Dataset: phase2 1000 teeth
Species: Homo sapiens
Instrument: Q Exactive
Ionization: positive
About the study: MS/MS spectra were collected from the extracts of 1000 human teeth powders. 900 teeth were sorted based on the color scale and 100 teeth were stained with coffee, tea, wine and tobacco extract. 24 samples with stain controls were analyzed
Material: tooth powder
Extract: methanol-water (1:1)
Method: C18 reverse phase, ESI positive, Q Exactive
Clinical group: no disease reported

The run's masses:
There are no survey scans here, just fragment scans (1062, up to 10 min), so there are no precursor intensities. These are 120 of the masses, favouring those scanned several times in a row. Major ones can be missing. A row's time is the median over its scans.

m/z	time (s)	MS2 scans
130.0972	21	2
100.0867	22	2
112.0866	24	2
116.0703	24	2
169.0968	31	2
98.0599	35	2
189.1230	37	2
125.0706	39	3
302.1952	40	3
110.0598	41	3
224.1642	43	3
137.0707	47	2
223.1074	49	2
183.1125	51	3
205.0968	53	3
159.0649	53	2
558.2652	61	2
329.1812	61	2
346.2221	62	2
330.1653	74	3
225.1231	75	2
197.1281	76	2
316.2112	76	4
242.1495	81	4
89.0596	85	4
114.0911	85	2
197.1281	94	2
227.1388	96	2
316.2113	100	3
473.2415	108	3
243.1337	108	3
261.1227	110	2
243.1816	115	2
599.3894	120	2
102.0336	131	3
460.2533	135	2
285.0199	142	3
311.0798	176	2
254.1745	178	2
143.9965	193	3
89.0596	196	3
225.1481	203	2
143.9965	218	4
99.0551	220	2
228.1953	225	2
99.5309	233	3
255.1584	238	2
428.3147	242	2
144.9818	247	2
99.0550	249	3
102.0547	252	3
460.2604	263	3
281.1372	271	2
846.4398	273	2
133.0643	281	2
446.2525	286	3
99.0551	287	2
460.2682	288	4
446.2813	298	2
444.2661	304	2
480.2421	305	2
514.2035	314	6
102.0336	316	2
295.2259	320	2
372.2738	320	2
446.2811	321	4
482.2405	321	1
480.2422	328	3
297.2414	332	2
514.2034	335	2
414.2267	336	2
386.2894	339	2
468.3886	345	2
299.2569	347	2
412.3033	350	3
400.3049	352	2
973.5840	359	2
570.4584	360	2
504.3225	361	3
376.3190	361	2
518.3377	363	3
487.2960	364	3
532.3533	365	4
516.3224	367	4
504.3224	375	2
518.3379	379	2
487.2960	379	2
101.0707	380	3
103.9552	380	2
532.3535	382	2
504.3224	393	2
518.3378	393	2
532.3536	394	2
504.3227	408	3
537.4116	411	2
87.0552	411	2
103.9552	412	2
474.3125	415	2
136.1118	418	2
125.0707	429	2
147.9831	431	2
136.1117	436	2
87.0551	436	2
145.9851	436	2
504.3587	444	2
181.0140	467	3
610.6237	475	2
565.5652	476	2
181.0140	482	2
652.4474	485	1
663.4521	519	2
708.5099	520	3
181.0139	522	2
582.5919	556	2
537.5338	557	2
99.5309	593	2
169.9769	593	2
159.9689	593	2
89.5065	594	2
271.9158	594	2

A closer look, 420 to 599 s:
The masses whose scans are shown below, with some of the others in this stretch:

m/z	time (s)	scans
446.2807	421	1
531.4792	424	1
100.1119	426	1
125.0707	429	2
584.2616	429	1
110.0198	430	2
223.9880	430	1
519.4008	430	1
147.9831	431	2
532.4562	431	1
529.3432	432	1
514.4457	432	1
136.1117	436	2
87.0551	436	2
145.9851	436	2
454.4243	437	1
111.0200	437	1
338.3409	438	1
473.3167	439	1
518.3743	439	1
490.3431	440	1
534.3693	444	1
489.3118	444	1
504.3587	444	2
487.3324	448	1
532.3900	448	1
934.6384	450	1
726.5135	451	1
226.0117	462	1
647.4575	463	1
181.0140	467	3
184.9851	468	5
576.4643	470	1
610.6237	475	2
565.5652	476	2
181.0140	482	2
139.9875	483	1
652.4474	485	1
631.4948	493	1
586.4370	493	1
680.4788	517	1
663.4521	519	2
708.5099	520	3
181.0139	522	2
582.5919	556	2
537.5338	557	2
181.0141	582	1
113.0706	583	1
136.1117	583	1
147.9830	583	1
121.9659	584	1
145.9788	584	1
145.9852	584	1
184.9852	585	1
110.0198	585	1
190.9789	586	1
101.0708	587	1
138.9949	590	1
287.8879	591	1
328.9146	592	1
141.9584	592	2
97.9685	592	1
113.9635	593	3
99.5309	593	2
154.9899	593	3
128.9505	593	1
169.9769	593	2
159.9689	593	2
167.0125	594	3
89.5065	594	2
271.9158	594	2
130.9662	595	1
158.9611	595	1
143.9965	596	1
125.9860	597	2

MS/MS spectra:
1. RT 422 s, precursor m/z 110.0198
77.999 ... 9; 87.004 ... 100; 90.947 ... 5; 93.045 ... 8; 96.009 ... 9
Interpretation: Likely inorganic or metal-containing ion. This scan alone may not settle the call.

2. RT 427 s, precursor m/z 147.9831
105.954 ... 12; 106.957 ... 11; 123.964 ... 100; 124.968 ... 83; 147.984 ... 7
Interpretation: Likely inorganic or metal-containing ion.

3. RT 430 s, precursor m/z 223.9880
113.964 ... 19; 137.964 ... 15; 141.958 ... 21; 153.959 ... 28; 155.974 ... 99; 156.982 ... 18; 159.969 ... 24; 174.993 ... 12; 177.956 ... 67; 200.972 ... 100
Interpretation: Likely inorganic or metal-containing ion.

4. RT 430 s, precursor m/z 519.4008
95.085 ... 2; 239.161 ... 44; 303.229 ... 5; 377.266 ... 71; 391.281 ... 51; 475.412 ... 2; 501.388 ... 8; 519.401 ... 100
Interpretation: Ion C30H56NaO5+, likely [M+Na]+ of C30H56O5; structure open. Another ion of the same compound would help confirm this.
Annotated peaks: m/z 239.161 C12H24NaO3+; m/z 303.229 C18H32NaO2+; m/z 377.266 C21H38NaO4+; m/z 391.281 C22H40NaO4+; m/z 519.401 precursor

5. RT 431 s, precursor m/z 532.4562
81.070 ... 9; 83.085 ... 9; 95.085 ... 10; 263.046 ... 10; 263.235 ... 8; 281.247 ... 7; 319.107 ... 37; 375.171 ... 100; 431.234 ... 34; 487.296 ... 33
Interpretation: Best ion formula, uncertain: C30H62NO6+. Another ion of the same compound would help confirm this. Much of the strong signal is not assigned to this ion.

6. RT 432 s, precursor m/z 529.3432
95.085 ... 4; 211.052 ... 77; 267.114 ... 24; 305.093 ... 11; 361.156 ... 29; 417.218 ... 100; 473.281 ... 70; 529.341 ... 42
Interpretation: Best ion formula, uncertain: C32H50O4P+.
Annotated peaks: m/z 211.052 C10H12O3P+; m/z 267.114 C14H20O3P+; m/z 305.093 C16H18O4P+; m/z 361.156 C20H26O4P+; m/z 417.218 C24H34O4P+; m/z 473.281 C28H42O4P+ (C4H8 lost); m/z 529.341 precursor

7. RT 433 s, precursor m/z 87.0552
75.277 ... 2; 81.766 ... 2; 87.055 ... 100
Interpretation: Best ion formula, uncertain: C3H7N2O+. This scan alone may not settle the call.

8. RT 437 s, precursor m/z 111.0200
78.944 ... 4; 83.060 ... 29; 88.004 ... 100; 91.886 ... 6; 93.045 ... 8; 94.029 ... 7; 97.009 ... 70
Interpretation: Best ion formula, uncertain: C2H8O3P+. This scan alone may not settle the call.

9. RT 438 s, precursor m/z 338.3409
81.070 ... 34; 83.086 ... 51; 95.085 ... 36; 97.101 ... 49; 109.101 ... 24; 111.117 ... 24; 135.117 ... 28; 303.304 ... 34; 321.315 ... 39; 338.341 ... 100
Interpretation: Ion C22H44NO+, likely [M+H]+ of C22H43NO; structure open.
Annotated peaks: m/z 81.070 C6H9+; m/z 83.086 C6H11+; m/z 95.085 C7H11+; m/z 97.101 C7H13+; m/z 109.101 C8H13+; m/z 111.117 C8H15+; m/z 135.117 C10H15+; m/z 303.304 C22H39+ (H2O + NH3 lost); m/z 321.315 C22H41O+ (NH3 lost); m/z 338.341 precursor

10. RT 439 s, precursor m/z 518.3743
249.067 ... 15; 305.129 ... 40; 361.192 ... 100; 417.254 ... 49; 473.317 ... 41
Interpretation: Losses from the precursor: C2H7N to 473.317. Candidate ion formulas, none certain: C31H53NO3P+, score 0.23.

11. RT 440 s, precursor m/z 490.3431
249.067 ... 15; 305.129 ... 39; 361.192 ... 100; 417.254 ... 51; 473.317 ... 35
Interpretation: Best ion formula, uncertain: C29H49NO3P+.
Annotated peaks: m/z 249.067 C13H14O3P+; m/z 305.129 C17H22O3P+; m/z 361.192 C21H30O3P+; m/z 417.254 C25H38O3P+ (C4H11N lost); m/z 473.317 C29H46O3P+ (NH3 lost)

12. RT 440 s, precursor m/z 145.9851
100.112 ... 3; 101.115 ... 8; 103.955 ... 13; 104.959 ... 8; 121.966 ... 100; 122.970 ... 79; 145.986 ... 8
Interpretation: Likely inorganic or metal-containing ion.

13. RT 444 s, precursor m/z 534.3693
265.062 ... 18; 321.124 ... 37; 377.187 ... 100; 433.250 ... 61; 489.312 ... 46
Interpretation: Losses from the precursor: C2H7N to 489.312. Candidate ion formulas, none certain: C31H53NO4P+, score 0.42.

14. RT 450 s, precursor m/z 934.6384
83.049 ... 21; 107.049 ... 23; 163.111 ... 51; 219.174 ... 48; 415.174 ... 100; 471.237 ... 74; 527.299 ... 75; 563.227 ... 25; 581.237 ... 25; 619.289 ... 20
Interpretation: Likely CC(C)(C)c1cc(CCC(=O)OCC(CO)(COC(=O)CCc2cc(C(C)(C)C)c(O)c(C(C)(C)C)c2)COC(=O)CCc2cc(C(C)(C)C)c(O)c(C(C)(C)C)c2)cc(C(C)(C)C)c1O (C56H84O10, [M+NH4]+).
Annotated peaks: m/z 83.049 C5H7O+; m/z 107.049 C7H7O+ hydroxybenzyl; m/z 163.111 C11H15O+; m/z 219.174 C15H23O+ (*Cc1cc(C(C)(C)C)c(O)c(C(C)(C)C)c1); m/z 415.174 C23H27O7+; m/z 471.237 C27H35O7+; m/z 527.299 C31H43O7+; m/z 581.237 C32H37O10+
Ranked candidates for C56H84O10 [M+NH4]+: 0.75 CC(C)(C)c1cc(CCC(=O)OCC(CO)(COC(=O)CCc2cc(C(C)(C)C)c(O)c(C(C)(C)C)c2)COC(=O)CCc2cc(C(C)(C)C)c(O)c(C(C)(C)C)c2)cc(C(C)(C)C)c1O; 0.25 none of these

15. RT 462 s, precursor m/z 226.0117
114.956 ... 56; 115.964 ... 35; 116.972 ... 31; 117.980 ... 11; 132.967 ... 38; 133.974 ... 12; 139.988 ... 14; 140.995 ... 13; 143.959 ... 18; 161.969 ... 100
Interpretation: Likely inorganic or metal-containing ion.

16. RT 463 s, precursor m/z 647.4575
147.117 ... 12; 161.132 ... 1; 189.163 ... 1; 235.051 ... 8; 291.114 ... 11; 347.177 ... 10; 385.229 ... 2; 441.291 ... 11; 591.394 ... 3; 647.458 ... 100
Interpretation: Tentatively Irgafos 168, CC(C)(C)c1ccc(OP(Oc2ccc(C(C)(C)C)cc2C(C)(C)C)Oc2ccc(C(C)(C)C)cc2C(C)(C)C)c(C(C)(C)C)c1 (C42H63O3P, [M+H]+). Likely class: Benzene and substituted derivatives.
Annotated peaks: m/z 147.117 C11H15+; m/z 161.132 C12H17+; m/z 189.163 C14H21+; m/z 235.051 C12H12O3P+; m/z 291.114 C16H20O3P+; m/z 347.177 C20H28O3P+; m/z 591.394 C38H56O3P+ (C4H8 lost); m/z 647.458 precursor
Ranked candidates for C42H63O3P [M+H]+: 0.62 Irgafos 168, CC(C)(C)c1ccc(OP(Oc2ccc(C(C)(C)C)cc2C(C)(C)C)Oc2ccc(C(C)(C)C)cc2C(C)(C)C)c(C(C)(C)C)c1; 0.04 tris(3,5-ditert-butylphenyl) phosphite, CC(C)(C)c1cc(OP(Oc2cc(C(C)(C)C)cc(C(C)(C)C)c2)Oc2cc(C(C)(C)C)cc(C(C)(C)C)c2)cc(C(C)(C)C)c1; 0.34 none of these

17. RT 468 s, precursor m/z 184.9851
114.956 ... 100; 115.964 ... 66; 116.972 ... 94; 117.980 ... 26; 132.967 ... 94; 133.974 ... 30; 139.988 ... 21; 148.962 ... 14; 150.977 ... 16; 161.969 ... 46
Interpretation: Likely inorganic or metal-containing ion.

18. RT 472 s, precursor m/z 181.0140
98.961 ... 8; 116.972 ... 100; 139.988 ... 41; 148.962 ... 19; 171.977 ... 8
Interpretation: Likely inorganic or metal-containing ion.

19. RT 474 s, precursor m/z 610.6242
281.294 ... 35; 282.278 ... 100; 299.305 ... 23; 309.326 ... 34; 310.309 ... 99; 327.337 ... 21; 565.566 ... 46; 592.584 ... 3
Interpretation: Losses from the precursor: C2H7N to 565.566. Candidate ion formulas, none certain: C38H80N3O2+, score 0.34.

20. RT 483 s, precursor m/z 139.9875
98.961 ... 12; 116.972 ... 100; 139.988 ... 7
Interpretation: Likely inorganic or metal-containing ion.

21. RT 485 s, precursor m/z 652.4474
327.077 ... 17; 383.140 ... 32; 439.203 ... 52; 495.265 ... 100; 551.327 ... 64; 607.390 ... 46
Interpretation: Losses from the precursor: C2H7N to 607.390. Candidate ion formulas, none certain: C40H63NO4P+, score 0.21.

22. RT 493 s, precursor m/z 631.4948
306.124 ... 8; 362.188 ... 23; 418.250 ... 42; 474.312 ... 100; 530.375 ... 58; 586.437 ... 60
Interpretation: Losses from the precursor: C2H7N to 586.437. Candidate ion formulas, none certain: C40H68KN2O+, score 0.09.

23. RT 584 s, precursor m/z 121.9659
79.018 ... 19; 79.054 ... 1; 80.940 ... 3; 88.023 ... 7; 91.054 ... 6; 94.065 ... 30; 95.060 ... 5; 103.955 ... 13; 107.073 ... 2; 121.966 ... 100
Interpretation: Losses from the precursor: H2O to 103.955.

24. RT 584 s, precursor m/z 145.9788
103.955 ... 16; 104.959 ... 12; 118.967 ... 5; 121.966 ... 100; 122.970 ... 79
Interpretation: Likely inorganic or metal-containing ion.

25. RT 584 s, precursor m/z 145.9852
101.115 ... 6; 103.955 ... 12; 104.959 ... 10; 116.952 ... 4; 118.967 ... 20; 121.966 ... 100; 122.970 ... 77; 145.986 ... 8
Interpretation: Likely inorganic or metal-containing ion.

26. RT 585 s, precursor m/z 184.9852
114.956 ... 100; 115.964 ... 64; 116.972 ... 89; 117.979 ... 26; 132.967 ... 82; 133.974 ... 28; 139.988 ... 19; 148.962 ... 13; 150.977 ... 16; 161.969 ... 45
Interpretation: Likely inorganic or metal-containing ion.

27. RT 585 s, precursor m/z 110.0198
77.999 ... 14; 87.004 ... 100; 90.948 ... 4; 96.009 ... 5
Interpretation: Likely inorganic or metal-containing ion. This scan alone may not settle the call.

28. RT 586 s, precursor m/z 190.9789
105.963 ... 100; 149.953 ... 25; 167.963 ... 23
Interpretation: Likely inorganic or metal-containing ion.

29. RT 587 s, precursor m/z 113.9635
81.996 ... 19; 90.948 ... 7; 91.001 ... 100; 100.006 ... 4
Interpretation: Likely inorganic or metal-containing ion. This scan alone may not settle the call.

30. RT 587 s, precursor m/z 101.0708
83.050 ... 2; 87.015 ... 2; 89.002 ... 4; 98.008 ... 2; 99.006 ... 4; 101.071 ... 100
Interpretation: Best ion formula, uncertain: C4H9N2O+. This scan alone may not settle the call.

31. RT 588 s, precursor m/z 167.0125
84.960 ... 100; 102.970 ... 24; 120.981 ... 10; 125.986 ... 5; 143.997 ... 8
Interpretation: Likely inorganic or metal-containing ion.

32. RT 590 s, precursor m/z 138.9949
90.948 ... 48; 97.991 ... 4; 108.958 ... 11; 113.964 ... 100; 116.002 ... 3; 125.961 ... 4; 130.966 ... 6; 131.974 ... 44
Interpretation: Likely inorganic or metal-containing ion.

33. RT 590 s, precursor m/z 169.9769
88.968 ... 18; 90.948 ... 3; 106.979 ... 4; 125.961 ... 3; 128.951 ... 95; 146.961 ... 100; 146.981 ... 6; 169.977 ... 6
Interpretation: Likely inorganic or metal-containing ion.

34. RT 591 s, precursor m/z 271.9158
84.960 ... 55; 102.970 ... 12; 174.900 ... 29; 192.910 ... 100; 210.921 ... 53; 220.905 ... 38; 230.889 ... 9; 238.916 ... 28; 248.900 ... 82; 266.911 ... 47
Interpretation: Likely inorganic or metal-containing ion.

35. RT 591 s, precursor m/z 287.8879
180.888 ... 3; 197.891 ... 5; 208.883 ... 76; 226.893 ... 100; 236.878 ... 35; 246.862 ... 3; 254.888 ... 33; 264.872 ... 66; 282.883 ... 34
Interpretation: Likely inorganic or metal-containing ion.

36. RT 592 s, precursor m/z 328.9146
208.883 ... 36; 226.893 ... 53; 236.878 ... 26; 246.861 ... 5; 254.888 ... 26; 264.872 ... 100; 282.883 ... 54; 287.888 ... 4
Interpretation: Likely inorganic or metal-containing ion.

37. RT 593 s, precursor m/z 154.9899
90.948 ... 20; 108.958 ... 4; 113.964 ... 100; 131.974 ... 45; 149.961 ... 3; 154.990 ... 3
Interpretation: Likely inorganic or metal-containing ion.

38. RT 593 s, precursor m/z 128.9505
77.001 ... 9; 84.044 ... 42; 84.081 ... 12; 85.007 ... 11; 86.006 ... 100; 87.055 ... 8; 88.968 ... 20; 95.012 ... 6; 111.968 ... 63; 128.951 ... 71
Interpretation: No annotation.

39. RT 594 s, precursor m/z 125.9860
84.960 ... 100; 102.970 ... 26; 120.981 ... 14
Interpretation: Probably not a sample metabolite as such: calcium adduct ion, CaC3H4NO2+.

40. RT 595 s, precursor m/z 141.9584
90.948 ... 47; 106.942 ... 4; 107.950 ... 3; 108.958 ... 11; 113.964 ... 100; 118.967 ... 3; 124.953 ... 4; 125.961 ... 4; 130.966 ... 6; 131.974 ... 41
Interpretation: Likely inorganic or metal-containing ion.

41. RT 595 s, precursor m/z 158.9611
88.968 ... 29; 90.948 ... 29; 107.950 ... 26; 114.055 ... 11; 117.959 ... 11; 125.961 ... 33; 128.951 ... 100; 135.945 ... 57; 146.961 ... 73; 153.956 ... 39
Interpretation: Likely inorganic or metal-containing ion.

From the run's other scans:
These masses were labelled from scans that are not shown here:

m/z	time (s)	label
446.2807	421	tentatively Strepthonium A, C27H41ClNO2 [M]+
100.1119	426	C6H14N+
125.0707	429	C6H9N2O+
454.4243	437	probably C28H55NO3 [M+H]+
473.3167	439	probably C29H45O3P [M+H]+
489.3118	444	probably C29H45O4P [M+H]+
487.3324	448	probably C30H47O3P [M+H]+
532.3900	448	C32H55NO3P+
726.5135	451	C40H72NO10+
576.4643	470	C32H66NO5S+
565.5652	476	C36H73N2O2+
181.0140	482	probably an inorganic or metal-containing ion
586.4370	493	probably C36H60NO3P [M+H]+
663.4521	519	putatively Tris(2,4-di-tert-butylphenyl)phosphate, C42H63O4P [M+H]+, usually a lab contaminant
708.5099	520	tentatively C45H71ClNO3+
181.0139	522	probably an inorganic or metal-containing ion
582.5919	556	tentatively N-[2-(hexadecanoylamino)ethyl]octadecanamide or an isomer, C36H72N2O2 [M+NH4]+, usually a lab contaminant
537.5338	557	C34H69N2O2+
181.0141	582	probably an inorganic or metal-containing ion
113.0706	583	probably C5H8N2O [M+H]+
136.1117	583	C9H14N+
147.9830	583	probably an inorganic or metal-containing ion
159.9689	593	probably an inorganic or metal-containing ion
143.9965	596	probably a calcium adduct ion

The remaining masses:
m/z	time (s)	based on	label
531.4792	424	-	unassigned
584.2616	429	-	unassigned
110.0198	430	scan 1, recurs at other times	probably an inorganic or metal-containing ion (perhaps background, or a peak's tail)
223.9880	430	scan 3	probably an inorganic or metal-containing ion
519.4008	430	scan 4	probably C30H56O5 [M+Na]+
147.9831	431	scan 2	probably an inorganic or metal-containing ion
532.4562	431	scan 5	tentatively C30H62NO6+ (the spectrum may be mixed)
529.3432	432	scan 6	tentatively C32H50O4P+
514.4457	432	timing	probably [M+NH4]+ of the molecule that gives 519.4008 (C30H56O5)
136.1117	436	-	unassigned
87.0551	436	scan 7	tentatively C3H7N2O+
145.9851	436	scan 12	probably an inorganic or metal-containing ion
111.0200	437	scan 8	tentatively C2H8O3P+
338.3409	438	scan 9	probably C22H43NO [M+H]+
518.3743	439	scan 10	unassigned
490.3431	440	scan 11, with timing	probably [M+NH4]+ of the molecule that gives 473.3167 (C29H45O3P)
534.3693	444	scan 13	unassigned
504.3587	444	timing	probably [M+NH4]+ of the molecule that gives 487.3324 (C30H47O3P)
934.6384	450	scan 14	likely CC(C)(C)c1cc(CCC(=O)OCC(CO)(COC(=O)CCc2cc(C(C)(C)C)c(O)c(C(C)(C)C)c2)COC(=O)CCc2cc(C(C)(C)C)c(O)c(C(C)(C)C)c2)cc(C(C)(C)C)c1O, C56H84O10 [M+NH4]+, usually a lab contaminant
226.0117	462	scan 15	probably an inorganic or metal-containing ion
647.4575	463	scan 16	tentatively Irgafos 168, C42H63O3P [M+H]+, usually a lab contaminant
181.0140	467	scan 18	probably an inorganic or metal-containing ion
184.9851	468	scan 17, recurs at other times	probably an inorganic or metal-containing ion (perhaps background, or a peak's tail)
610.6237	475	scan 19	unassigned
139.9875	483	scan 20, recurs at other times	probably an inorganic or metal-containing ion (perhaps background, or a peak's tail)
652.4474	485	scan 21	unassigned
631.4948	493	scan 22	unassigned
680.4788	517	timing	probably [M+NH4]+ of the molecule that gives 663.4521 (putatively Tris(2,4-di-tert-butylphenyl)phosphate), usually a lab contaminant
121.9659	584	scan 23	unassigned
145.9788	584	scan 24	probably an inorganic or metal-containing ion
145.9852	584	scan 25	probably an inorganic or metal-containing ion
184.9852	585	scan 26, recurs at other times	probably an inorganic or metal-containing ion (perhaps background, or a peak's tail)
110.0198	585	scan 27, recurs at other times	probably an inorganic or metal-containing ion (perhaps background, or a peak's tail)
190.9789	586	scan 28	probably an inorganic or metal-containing ion
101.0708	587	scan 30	tentatively C4H9N2O+
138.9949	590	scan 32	probably an inorganic or metal-containing ion
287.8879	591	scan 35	probably an inorganic or metal-containing ion
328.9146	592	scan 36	probably an inorganic or metal-containing ion
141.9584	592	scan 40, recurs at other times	probably an inorganic or metal-containing ion (perhaps background, or a peak's tail)
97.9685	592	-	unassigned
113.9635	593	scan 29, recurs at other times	probably an inorganic or metal-containing ion (perhaps background, or a peak's tail)
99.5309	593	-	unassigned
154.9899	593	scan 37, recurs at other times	probably an inorganic or metal-containing ion (perhaps background, or a peak's tail)
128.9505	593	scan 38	unassigned
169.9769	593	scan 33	probably an inorganic or metal-containing ion
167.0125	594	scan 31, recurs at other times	probably an inorganic or metal-containing ion (perhaps background, or a peak's tail)
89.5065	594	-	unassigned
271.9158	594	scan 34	probably an inorganic or metal-containing ion
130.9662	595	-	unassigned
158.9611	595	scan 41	probably an inorganic or metal-containing ion
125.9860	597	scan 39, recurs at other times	probably a calcium adduct ion (perhaps background, or a peak's tail)

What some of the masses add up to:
- At 430 s, 2 masses probably come from one molecule, C30H56O5: 519.4008 [M+Na]+ and 514.4457 [M+NH4]+.
- At 439 s, 2 masses probably come from one molecule, C29H45O3P: 473.3167 [M+H]+ and 490.3431 [M+NH4]+.
- At 448 s, 2 masses probably come from one molecule, C30H47O3P: 487.3324 [M+H]+ and 504.3587 [M+NH4]+.
- At 519 s, 2 masses probably come from one molecule, putatively Tris(2,4-di-tert-butylphenyl)phosphate (C42H63O4P), usually a lab contaminant: 663.4521 [M+H]+ and 680.4788 [M+NH4]+.